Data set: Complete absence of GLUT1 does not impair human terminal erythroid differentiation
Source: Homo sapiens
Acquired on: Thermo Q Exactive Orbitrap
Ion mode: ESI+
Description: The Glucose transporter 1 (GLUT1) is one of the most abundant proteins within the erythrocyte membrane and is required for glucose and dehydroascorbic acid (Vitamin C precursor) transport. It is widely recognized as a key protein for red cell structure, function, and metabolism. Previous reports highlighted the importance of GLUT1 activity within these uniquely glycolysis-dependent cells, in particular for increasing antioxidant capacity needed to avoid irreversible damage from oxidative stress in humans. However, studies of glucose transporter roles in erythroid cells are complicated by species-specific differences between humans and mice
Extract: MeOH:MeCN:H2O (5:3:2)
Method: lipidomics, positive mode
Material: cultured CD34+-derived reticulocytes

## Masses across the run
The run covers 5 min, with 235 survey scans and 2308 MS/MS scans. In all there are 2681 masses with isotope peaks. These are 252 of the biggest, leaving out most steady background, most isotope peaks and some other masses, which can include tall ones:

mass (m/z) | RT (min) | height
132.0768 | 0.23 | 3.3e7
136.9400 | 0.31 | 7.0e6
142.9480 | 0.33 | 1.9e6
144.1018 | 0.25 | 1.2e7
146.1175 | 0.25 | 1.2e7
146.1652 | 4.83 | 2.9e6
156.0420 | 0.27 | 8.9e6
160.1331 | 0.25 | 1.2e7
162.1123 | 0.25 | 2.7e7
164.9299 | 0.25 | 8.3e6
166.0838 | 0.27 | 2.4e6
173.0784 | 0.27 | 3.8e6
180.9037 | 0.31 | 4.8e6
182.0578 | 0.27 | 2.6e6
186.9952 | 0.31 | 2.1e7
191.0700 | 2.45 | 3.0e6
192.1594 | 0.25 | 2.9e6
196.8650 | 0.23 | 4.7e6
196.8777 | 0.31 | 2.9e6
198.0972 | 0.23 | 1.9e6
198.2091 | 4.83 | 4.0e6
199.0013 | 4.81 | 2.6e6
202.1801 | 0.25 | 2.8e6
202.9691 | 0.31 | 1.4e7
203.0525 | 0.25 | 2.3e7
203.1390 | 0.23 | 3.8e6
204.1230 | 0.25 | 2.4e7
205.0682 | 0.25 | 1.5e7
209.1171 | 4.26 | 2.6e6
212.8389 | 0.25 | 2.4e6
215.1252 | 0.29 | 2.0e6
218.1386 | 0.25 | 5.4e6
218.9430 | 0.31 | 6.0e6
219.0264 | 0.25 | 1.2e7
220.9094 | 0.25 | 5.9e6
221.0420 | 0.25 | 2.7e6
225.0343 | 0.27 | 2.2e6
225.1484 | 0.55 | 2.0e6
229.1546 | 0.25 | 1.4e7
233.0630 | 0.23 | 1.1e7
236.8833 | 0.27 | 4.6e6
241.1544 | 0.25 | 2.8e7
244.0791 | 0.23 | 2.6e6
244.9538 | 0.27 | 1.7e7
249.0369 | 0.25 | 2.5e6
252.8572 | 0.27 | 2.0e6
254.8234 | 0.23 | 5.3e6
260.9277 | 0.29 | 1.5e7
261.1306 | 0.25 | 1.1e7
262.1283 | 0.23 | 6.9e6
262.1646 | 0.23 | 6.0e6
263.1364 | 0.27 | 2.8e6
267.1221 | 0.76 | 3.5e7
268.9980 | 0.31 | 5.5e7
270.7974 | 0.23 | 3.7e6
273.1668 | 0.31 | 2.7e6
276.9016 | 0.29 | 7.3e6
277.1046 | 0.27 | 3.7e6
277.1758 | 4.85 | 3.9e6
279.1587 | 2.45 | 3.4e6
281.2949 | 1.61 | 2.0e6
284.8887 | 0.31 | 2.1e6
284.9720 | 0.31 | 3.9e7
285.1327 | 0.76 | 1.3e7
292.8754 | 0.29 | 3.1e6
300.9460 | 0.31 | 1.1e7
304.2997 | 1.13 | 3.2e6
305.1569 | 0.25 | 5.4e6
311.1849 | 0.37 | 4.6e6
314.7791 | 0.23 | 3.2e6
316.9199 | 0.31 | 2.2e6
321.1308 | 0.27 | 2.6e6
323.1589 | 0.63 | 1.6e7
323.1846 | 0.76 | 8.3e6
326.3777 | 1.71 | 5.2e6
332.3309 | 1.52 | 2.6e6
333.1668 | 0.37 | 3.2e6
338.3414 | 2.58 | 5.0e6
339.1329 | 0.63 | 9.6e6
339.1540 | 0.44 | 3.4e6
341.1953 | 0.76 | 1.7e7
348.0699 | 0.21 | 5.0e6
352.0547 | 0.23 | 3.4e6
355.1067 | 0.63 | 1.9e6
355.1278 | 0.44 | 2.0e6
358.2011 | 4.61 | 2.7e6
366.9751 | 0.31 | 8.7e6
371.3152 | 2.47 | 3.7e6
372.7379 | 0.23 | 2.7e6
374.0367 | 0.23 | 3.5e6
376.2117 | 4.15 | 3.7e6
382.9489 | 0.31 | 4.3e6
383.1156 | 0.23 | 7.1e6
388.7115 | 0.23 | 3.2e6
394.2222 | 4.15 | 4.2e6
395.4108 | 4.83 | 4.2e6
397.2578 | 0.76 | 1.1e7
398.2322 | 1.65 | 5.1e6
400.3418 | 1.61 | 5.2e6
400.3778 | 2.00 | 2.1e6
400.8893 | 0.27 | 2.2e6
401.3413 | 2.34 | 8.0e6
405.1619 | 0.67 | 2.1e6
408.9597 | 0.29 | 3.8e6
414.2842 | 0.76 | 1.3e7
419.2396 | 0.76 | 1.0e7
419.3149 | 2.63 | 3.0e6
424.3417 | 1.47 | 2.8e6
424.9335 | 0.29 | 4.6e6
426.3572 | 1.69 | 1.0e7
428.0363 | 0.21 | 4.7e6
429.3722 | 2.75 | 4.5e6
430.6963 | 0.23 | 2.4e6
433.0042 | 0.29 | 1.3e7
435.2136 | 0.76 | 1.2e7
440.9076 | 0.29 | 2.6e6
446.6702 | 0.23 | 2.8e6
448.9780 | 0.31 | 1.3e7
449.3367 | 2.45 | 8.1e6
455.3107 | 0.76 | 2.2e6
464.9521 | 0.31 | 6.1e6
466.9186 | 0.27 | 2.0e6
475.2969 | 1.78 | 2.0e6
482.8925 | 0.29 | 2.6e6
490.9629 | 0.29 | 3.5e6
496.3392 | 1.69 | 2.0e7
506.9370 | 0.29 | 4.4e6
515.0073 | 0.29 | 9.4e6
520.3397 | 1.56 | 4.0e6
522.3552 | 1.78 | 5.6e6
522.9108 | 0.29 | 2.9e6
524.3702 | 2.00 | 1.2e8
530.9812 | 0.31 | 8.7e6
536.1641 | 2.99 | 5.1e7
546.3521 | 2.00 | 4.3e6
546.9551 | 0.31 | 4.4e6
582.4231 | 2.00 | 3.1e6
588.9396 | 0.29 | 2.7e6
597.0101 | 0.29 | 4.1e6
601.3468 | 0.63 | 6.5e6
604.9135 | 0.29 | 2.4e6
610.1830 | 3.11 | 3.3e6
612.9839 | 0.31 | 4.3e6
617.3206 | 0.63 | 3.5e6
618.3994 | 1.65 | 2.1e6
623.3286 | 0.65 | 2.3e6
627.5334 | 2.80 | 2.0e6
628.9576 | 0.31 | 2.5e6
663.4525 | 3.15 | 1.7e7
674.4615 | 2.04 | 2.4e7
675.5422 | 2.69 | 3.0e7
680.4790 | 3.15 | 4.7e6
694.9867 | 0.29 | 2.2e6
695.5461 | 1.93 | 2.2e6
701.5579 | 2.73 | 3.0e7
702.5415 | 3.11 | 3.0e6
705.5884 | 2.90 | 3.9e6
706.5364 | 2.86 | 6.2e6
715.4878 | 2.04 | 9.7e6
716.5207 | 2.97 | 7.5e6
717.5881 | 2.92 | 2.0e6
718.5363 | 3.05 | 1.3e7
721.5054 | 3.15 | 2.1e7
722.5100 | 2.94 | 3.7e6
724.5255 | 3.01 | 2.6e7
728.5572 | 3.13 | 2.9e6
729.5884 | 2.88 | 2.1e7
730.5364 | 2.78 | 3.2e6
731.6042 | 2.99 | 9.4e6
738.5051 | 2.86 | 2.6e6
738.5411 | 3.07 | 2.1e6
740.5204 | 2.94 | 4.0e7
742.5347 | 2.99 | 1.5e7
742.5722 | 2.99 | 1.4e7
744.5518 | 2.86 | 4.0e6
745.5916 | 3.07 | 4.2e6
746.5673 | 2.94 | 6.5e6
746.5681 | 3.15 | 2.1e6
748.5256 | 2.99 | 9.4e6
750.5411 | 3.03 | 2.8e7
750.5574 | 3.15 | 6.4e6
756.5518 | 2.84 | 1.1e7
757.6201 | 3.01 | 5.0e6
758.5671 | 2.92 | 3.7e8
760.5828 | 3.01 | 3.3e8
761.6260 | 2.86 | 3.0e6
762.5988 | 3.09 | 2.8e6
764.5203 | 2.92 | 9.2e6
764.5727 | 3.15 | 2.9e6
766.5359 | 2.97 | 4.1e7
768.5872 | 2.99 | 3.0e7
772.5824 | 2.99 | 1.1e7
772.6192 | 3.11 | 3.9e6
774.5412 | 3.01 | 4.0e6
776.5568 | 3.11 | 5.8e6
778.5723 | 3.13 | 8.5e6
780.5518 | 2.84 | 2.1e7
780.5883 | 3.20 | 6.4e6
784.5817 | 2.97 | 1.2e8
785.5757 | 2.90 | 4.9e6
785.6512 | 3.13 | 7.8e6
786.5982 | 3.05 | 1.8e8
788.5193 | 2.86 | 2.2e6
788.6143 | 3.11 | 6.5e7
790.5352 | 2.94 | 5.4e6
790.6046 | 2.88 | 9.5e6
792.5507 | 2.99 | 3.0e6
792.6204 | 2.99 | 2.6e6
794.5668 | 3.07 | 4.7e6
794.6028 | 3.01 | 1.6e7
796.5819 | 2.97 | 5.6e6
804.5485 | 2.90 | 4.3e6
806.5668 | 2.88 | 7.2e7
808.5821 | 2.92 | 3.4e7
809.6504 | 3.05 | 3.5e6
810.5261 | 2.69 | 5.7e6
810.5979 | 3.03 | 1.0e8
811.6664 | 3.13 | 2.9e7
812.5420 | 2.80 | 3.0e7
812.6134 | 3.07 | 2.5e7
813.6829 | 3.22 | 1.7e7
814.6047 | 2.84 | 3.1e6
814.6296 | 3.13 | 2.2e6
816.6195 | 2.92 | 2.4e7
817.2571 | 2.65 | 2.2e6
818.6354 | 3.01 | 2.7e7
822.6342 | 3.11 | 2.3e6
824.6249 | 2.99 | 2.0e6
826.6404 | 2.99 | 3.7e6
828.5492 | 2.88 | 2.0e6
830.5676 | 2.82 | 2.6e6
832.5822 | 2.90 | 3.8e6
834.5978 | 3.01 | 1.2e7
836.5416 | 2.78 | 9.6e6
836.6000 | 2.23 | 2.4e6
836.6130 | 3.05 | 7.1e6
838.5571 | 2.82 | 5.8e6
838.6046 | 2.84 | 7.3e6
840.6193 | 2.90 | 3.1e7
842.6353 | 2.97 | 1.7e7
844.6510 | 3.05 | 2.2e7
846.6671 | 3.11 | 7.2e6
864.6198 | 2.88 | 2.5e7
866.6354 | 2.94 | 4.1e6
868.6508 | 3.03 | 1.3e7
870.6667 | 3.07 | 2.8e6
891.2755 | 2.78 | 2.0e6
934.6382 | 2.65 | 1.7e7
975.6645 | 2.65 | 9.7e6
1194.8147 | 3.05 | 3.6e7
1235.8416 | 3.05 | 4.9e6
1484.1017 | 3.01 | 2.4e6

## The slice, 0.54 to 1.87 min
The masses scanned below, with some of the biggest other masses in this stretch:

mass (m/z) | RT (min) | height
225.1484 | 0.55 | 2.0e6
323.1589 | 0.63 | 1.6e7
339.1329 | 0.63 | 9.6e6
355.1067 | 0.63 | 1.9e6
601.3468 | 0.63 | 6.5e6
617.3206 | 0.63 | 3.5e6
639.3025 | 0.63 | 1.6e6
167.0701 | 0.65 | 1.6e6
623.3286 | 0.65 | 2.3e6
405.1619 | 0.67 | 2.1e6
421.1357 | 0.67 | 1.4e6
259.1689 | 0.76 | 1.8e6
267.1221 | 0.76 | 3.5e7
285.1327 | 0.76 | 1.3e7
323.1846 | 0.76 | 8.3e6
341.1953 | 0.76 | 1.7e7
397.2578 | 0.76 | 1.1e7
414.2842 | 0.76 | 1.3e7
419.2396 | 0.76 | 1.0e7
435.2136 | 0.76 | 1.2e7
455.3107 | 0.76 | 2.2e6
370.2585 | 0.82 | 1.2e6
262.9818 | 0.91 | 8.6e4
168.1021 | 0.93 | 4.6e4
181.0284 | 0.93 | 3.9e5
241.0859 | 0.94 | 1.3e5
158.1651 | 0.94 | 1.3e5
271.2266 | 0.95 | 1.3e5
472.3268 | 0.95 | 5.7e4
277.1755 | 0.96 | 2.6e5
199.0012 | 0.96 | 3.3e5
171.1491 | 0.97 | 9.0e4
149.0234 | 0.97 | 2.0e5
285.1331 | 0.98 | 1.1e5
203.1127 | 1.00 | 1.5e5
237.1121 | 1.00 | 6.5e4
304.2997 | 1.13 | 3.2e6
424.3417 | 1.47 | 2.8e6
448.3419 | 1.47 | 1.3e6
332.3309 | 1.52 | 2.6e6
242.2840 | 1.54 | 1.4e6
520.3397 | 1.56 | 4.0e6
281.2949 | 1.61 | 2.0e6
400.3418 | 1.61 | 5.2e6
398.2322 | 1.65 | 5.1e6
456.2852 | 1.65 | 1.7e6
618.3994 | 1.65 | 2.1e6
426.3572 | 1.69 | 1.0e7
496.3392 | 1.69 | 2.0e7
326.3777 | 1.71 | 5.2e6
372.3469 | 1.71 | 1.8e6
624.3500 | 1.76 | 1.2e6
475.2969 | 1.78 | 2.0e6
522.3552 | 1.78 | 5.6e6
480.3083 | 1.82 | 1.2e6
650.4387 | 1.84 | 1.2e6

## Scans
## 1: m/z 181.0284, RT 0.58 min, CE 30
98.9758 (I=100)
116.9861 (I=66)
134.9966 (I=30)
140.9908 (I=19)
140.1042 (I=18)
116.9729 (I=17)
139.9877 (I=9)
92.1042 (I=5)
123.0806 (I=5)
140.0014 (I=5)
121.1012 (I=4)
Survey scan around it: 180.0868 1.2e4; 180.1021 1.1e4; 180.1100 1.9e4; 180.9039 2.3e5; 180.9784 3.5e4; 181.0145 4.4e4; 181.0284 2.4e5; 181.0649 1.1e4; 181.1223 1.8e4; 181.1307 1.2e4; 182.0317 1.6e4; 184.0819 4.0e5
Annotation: Reads as calcium adduct ion (CaC6H9N2O2+). The spectrum may be mixed.

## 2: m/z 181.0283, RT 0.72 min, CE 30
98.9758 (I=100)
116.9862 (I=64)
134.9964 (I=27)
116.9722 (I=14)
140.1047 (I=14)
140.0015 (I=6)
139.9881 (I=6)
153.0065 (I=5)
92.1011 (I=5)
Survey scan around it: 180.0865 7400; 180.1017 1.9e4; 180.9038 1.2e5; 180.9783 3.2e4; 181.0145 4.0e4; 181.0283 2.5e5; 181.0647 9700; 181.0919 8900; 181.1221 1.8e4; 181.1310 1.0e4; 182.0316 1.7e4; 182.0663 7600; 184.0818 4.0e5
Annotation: Likely inorganic or metal-containing ion. The spectrum may be mixed.

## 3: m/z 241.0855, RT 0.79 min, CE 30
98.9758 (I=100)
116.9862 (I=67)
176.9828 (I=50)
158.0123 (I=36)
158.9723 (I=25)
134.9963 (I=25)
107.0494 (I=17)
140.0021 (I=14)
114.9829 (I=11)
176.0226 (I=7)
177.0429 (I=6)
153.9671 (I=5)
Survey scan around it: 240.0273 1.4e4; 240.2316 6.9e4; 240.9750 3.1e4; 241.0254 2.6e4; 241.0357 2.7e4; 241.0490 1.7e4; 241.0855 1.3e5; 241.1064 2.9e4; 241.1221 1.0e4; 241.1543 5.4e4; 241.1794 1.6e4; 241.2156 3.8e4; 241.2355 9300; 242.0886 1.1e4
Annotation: Reads as calcium adduct ion (CaC9H17N2O3+). The spectrum may be mixed.

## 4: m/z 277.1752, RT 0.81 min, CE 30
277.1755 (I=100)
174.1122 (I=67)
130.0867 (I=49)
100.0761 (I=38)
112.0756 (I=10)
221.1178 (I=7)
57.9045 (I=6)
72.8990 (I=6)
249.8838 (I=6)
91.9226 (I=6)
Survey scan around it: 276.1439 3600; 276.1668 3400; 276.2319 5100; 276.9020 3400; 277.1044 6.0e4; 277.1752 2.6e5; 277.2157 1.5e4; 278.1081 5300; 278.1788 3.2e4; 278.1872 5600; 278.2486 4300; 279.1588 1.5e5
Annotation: Best ion formula, uncertain: C12H25N2O5+.
Annotated peaks:
- 277.1755 = precursor
- 174.1122 = C8H16NO3+
- 130.0867 = C6H12NO2+
- 112.0756 = C6H10NO+
- 100.0761 = C5H10NO+

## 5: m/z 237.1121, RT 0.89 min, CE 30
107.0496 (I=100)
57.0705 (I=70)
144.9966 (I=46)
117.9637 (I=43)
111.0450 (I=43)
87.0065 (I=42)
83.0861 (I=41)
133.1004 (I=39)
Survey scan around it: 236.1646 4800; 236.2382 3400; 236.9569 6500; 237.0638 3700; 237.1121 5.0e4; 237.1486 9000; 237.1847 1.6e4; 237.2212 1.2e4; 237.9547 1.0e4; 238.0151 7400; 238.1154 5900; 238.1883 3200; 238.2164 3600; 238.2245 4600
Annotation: Best ion formula, uncertain: C13H17O4+. The spectrum may be mixed.
Annotated peaks:
- 111.0450 = C6H7O2+
- 107.0496 = C7H7O+
- 83.0861 = C6H11+
- 57.0705 = C4H9+

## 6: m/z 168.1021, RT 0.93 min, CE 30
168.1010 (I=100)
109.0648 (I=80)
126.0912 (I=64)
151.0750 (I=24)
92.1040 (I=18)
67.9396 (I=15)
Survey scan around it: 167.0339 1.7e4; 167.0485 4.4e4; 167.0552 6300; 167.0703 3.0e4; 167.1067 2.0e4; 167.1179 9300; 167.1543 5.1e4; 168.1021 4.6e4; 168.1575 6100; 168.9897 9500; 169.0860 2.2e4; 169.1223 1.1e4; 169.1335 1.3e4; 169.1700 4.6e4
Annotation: Likely formula C9H13NO2 ([M+H]+, ion C9H14NO2+).
Annotated peaks:
- 168.1010 = precursor
- 151.0750 = C9H11O2+ (NH3 lost)
- 126.0912 = C7H12NO+ (C2H2O lost)
- 109.0648 = C7H9O+ (C2H5NO lost)
Possible structures (probability):
- Azaspirodecanedione, O=C1CC2(CCCC2)CC(=O)N1 as [M+H]+: 29%
- p-Tolyl acetate, CC(=O)Oc1ccc(C)cc1 as [M+NH4]+: 12%
- o-Tolyl acetate, CC(=O)Oc1ccccc1C as [M+NH4]+: 4%
- something else: 55%

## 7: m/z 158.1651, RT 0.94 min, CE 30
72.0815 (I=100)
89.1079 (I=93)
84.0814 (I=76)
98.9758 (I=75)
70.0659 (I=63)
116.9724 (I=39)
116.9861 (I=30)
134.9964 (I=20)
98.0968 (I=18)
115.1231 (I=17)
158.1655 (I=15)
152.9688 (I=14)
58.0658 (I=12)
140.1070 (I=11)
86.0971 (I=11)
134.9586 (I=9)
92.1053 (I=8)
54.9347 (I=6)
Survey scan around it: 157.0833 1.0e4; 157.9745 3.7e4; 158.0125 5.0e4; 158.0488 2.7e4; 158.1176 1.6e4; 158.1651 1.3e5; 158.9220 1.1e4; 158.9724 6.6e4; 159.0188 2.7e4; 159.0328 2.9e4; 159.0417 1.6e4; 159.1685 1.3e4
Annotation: Likely formula C8H19N3 ([M+H]+, ion C8H20N3+).
Annotated peaks:
- 158.1655 = precursor
- 115.1231 = C6H15N2+ (C2H5N lost)
- 98.0968 = C6H12N+ (C2H8N2 lost)
- 89.1079 = C4H13N2+ (C4H7N lost)
- 86.0971 = C5H12N+ (C3H8N2 lost)
- 84.0814 = C5H10N+ (C3H10N2 lost)
- 72.0815 = C4H10N+ (C4H10N2 lost)
- 70.0659 = C4H8N+ (C4H12N2 lost)
- 58.0658 = C3H8N+
Possible structures for C8H19N3 [M+H]+ (probability):
- N'-[3-(aziridin-1-yl)propyl]propane-1,3-diamine, NCCCNCCCN1CC1: 20%
- NCC=CCNCCCCN (in silico): 12%
- something else: 68%

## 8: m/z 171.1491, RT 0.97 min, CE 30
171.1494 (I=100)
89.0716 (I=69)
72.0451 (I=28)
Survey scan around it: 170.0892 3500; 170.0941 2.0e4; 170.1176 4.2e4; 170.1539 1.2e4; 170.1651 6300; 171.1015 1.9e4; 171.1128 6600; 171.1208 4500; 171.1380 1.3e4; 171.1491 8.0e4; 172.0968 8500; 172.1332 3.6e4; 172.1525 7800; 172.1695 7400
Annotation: Likely formula C9H18N2O ([M+H]+, ion C9H19N2O+).
Annotated peaks:
- 171.1494 = precursor
- 89.0716 = C3H9N2O+ (C6H10 lost)
- 72.0451 = C3H6NO+ (C6H13N lost)
Possible structures for C9H18N2O [M+H]+ (probability):
- 3-Cyclohexyl-1,1-dimethylurea, CN(C)C(=O)NC1CCCCC1: 23%
- something else: 77%

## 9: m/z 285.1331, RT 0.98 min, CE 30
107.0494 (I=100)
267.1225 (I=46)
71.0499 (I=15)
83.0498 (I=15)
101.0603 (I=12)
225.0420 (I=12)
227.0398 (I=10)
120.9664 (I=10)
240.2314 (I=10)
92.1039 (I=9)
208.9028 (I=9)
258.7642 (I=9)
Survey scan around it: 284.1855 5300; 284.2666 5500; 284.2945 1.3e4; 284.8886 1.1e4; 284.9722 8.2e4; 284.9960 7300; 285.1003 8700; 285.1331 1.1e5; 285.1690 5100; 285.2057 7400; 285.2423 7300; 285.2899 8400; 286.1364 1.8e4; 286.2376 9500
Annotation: Likely formula C14H20O6 ([M+H]+, ion C14H21O6+). Likely class: Fatty Acyls.
Annotated peaks:
- 267.1225 = C14H19O5+ (H2O lost)
- 107.0494 = C7H7O+
- 101.0603 = C5H9O2+
- 83.0498 = C5H7O+
- 71.0499 = C4H7O+
Possible structures for C14H20O6 [M+H]+ (probability):
- O=C(CCc1ccc(O)cc1)OCC(CO)(CO)CO (in silico): 18%
- something else: 82%

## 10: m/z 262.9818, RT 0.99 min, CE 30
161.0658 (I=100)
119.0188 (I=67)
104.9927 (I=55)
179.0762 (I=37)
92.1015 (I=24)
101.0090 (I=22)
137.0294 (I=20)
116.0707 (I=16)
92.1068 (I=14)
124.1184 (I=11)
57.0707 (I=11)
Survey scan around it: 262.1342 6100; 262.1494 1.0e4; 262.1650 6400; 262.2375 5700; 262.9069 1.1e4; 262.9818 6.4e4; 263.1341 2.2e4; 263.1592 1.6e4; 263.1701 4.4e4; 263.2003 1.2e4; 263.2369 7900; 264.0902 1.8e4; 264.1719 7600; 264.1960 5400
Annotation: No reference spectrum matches. No formula scored well. The spectrum may be mixed.

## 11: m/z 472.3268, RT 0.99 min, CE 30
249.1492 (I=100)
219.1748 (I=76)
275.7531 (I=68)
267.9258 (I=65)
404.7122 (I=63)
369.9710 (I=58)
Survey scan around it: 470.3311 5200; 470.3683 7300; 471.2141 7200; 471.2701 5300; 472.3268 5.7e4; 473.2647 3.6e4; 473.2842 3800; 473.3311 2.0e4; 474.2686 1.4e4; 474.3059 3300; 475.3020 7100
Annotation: Best ion formula, uncertain: C25H46NO7+. Much of the strong signal is not assigned to this ion.

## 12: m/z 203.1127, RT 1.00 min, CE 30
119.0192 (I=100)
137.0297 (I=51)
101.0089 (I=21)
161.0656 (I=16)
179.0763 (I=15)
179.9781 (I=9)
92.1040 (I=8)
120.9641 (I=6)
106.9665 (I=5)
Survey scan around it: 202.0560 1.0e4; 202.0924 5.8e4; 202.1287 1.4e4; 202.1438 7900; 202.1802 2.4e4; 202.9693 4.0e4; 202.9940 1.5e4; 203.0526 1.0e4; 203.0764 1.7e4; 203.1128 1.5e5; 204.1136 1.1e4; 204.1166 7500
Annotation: Reads as magnesium adduct ion (MgC8H19O4+).

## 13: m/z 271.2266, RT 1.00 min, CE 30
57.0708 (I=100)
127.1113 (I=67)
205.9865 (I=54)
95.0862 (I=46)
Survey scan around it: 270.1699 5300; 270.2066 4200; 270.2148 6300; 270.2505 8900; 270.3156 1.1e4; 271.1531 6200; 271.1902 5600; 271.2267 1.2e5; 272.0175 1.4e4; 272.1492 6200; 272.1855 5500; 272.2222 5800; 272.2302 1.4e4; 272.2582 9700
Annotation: Best ion formula, uncertain: C16H31O3+.
Annotated peaks:
- 127.1113 = C8H15O+
- 95.0862 = C7H11+
- 57.0708 = C4H9+
Possible structures for C16H30O3 [M+H]+ (probability):
- Octanoic anhydride, CCCCCCCC(=O)OC(=O)CCCCCCC: 29%
- 2-propylpentanoyl 2-propylpentanoate, CCCC(CCC)C(=O)OC(=O)C(CCC)CCC: 4%
- (3-hydroxycyclohexyl)methyl 2,5,5-trimethylhexanoate, CC(CCC(C)(C)C)C(=O)OCC1CCCC(O)C1: 3%
- something else: 64%

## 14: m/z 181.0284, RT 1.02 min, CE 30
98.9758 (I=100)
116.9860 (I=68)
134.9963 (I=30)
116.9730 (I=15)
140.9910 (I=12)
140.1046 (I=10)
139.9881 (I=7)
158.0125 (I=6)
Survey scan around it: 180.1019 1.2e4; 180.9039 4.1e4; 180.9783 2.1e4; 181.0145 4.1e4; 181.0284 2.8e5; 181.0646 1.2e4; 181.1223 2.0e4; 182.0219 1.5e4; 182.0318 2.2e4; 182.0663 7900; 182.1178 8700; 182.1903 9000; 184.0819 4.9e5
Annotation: Likely inorganic or metal-containing ion.

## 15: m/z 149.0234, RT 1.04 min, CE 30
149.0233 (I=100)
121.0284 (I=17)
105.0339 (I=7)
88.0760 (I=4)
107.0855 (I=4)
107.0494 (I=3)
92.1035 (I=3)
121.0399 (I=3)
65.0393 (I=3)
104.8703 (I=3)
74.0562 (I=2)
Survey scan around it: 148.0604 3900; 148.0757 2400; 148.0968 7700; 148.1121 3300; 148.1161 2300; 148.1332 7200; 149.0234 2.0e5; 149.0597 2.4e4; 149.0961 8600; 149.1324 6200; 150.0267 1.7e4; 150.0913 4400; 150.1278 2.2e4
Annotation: Composition C8H5O3+; not identified further.
Annotated peaks:
- 149.0233 = precursor
- 121.0284 = C7H5O2+ (CO lost)
- 105.0339 = C7H5O+ (CO2 lost)
- 65.0393 = C5H5+ (C3O3 lost)

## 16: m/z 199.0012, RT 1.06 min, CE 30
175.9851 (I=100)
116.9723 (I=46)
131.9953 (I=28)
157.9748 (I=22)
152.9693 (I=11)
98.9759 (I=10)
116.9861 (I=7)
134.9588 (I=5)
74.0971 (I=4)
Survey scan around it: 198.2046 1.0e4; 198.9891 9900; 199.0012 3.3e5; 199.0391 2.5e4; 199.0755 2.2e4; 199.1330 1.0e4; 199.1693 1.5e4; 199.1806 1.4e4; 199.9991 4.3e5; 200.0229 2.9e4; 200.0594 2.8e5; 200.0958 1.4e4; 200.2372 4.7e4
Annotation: Likely inorganic or metal-containing ion.

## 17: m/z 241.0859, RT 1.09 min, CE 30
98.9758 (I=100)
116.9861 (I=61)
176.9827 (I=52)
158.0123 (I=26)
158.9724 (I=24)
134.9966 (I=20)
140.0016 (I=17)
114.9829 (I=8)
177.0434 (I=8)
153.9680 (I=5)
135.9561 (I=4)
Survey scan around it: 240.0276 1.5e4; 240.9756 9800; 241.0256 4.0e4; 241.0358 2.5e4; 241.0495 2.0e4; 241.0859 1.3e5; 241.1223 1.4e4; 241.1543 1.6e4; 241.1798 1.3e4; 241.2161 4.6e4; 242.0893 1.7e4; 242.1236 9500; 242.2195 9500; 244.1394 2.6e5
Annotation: Reads as calcium adduct ion (CaC9H17N2O3+). The spectrum may be mixed.

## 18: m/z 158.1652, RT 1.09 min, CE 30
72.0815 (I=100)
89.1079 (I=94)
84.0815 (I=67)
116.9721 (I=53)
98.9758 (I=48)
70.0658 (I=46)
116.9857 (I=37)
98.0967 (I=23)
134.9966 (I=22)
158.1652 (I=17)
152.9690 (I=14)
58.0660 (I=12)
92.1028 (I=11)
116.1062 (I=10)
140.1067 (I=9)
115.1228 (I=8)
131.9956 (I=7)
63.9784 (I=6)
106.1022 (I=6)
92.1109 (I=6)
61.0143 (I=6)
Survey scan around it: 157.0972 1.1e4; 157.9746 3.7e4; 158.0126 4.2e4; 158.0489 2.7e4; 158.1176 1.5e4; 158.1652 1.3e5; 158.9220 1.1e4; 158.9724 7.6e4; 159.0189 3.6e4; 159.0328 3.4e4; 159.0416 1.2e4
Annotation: Likely formula C8H19N3 ([M+H]+, ion C8H20N3+).
Annotated peaks:
- 158.1652 = precursor
- 115.1228 = C6H15N2+ (C2H5N lost)
- 98.0967 = C6H12N+ (C2H8N2 lost)
- 89.1079 = C4H13N2+ (C4H7N lost)
- 84.0815 = C5H10N+ (C3H10N2 lost)
- 72.0815 = C4H10N+ (C4H10N2 lost)
- 70.0658 = C4H8N+ (C4H12N2 lost)
- 58.0660 = C3H8N+
Possible structures for C8H19N3 [M+H]+ (probability):
- N'-[3-(aziridin-1-yl)propyl]propane-1,3-diamine, NCCCNCCCN1CC1: 20%
- NCC=CCNCCCCN (in silico): 12%
- something else: 68%

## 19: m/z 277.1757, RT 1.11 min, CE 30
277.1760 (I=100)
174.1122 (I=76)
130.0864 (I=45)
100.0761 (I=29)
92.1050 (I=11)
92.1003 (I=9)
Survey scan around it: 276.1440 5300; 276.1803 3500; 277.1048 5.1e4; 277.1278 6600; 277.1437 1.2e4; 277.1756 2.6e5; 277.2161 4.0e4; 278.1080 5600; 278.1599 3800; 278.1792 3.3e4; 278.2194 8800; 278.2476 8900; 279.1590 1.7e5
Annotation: Best ion formula, uncertain: C12H25N2O5+.
Annotated peaks:
- 277.1760 = precursor
- 174.1122 = C8H16NO3+
- 130.0864 = C6H12NO2+
- 100.0761 = C5H10NO+

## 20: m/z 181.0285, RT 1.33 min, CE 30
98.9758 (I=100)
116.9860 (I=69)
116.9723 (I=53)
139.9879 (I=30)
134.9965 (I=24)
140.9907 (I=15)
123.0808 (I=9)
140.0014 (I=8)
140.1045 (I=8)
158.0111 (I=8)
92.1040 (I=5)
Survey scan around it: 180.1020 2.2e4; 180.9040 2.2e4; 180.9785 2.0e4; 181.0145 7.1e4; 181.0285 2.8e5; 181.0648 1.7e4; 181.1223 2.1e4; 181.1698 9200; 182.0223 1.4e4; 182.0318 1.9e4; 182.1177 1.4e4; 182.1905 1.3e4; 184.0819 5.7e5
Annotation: Likely inorganic or metal-containing ion.

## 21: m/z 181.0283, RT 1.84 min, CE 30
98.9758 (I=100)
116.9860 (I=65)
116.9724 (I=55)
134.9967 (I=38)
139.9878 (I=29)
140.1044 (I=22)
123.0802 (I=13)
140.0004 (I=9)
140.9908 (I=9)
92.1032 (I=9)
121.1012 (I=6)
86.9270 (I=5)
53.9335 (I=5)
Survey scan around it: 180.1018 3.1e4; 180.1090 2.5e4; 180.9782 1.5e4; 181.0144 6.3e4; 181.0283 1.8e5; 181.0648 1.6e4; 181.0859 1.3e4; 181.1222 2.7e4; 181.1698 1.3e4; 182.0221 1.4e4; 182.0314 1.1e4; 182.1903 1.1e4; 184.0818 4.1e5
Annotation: Likely inorganic or metal-containing ion. The spectrum may be mixed.

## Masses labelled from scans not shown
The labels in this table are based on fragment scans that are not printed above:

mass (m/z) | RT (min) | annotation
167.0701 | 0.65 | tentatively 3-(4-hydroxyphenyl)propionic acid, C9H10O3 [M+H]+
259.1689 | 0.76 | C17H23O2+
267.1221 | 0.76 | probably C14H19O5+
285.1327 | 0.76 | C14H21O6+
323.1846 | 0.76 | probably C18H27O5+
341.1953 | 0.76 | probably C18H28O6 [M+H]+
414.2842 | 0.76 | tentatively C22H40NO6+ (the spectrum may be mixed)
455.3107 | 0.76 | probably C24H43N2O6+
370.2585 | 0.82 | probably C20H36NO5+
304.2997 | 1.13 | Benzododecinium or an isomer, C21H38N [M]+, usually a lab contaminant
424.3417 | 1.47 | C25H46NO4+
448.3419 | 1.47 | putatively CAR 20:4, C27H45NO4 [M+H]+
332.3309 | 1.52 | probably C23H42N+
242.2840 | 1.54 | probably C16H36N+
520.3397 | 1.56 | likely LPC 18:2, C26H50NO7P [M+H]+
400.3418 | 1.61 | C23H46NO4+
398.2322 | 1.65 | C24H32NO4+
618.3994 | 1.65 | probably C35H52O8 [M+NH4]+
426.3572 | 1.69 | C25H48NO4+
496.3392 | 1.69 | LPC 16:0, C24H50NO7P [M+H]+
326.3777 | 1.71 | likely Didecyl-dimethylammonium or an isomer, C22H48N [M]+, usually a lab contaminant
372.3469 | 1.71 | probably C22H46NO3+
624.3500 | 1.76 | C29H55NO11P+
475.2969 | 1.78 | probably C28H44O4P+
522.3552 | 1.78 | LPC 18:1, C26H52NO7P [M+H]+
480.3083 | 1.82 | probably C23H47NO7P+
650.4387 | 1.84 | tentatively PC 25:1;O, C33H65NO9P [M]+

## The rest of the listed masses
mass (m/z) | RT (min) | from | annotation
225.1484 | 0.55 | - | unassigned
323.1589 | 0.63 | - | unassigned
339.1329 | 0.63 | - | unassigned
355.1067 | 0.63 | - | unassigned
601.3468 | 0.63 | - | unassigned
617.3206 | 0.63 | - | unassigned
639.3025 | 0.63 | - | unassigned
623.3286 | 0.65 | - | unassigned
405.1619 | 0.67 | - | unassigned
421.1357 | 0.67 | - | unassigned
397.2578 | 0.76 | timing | probably [M+H]+ of the molecule that gives 414.2842 (tentatively C22H36O6)
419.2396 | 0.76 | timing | probably [M+Na]+ of the molecule that gives 414.2842 (tentatively C22H36O6)
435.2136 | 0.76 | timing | probably [M+K]+ of the molecule that gives 414.2842 (tentatively C22H36O6)
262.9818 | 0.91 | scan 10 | unassigned
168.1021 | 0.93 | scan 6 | probably C9H13NO2 [M+H]+
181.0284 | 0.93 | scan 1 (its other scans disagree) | probably a calcium adduct ion
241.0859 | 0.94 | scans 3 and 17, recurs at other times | probably a calcium adduct ion (perhaps background, or a peak's tail)
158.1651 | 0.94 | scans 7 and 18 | probably C8H19N3 [M+H]+
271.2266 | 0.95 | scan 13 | tentatively C16H31O3+
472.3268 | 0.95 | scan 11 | tentatively C25H46NO7+ (the spectrum may be mixed)
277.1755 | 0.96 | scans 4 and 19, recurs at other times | tentatively C12H25N2O5+ (perhaps background, or a peak's tail)
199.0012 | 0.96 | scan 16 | probably an inorganic or metal-containing ion
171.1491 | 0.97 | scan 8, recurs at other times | probably C9H18N2O [M+H]+ (perhaps background, or a peak's tail)
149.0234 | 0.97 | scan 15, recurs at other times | C8H5O3+ (perhaps background, or a peak's tail)
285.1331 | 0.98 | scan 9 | probably C14H20O6 [M+H]+
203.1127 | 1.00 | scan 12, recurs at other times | probably a magnesium adduct ion (perhaps background, or a peak's tail)
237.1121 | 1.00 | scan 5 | tentatively C13H17O4+ (the spectrum may be mixed)
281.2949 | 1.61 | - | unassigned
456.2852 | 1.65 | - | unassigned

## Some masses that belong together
- At 0.76 min, 4 masses probably come from one molecule, C22H36O6: 414.2842 [M+NH4]+, 397.2578 [M+H]+, 419.2396 [M+Na]+ and 435.2136 [M+K]+.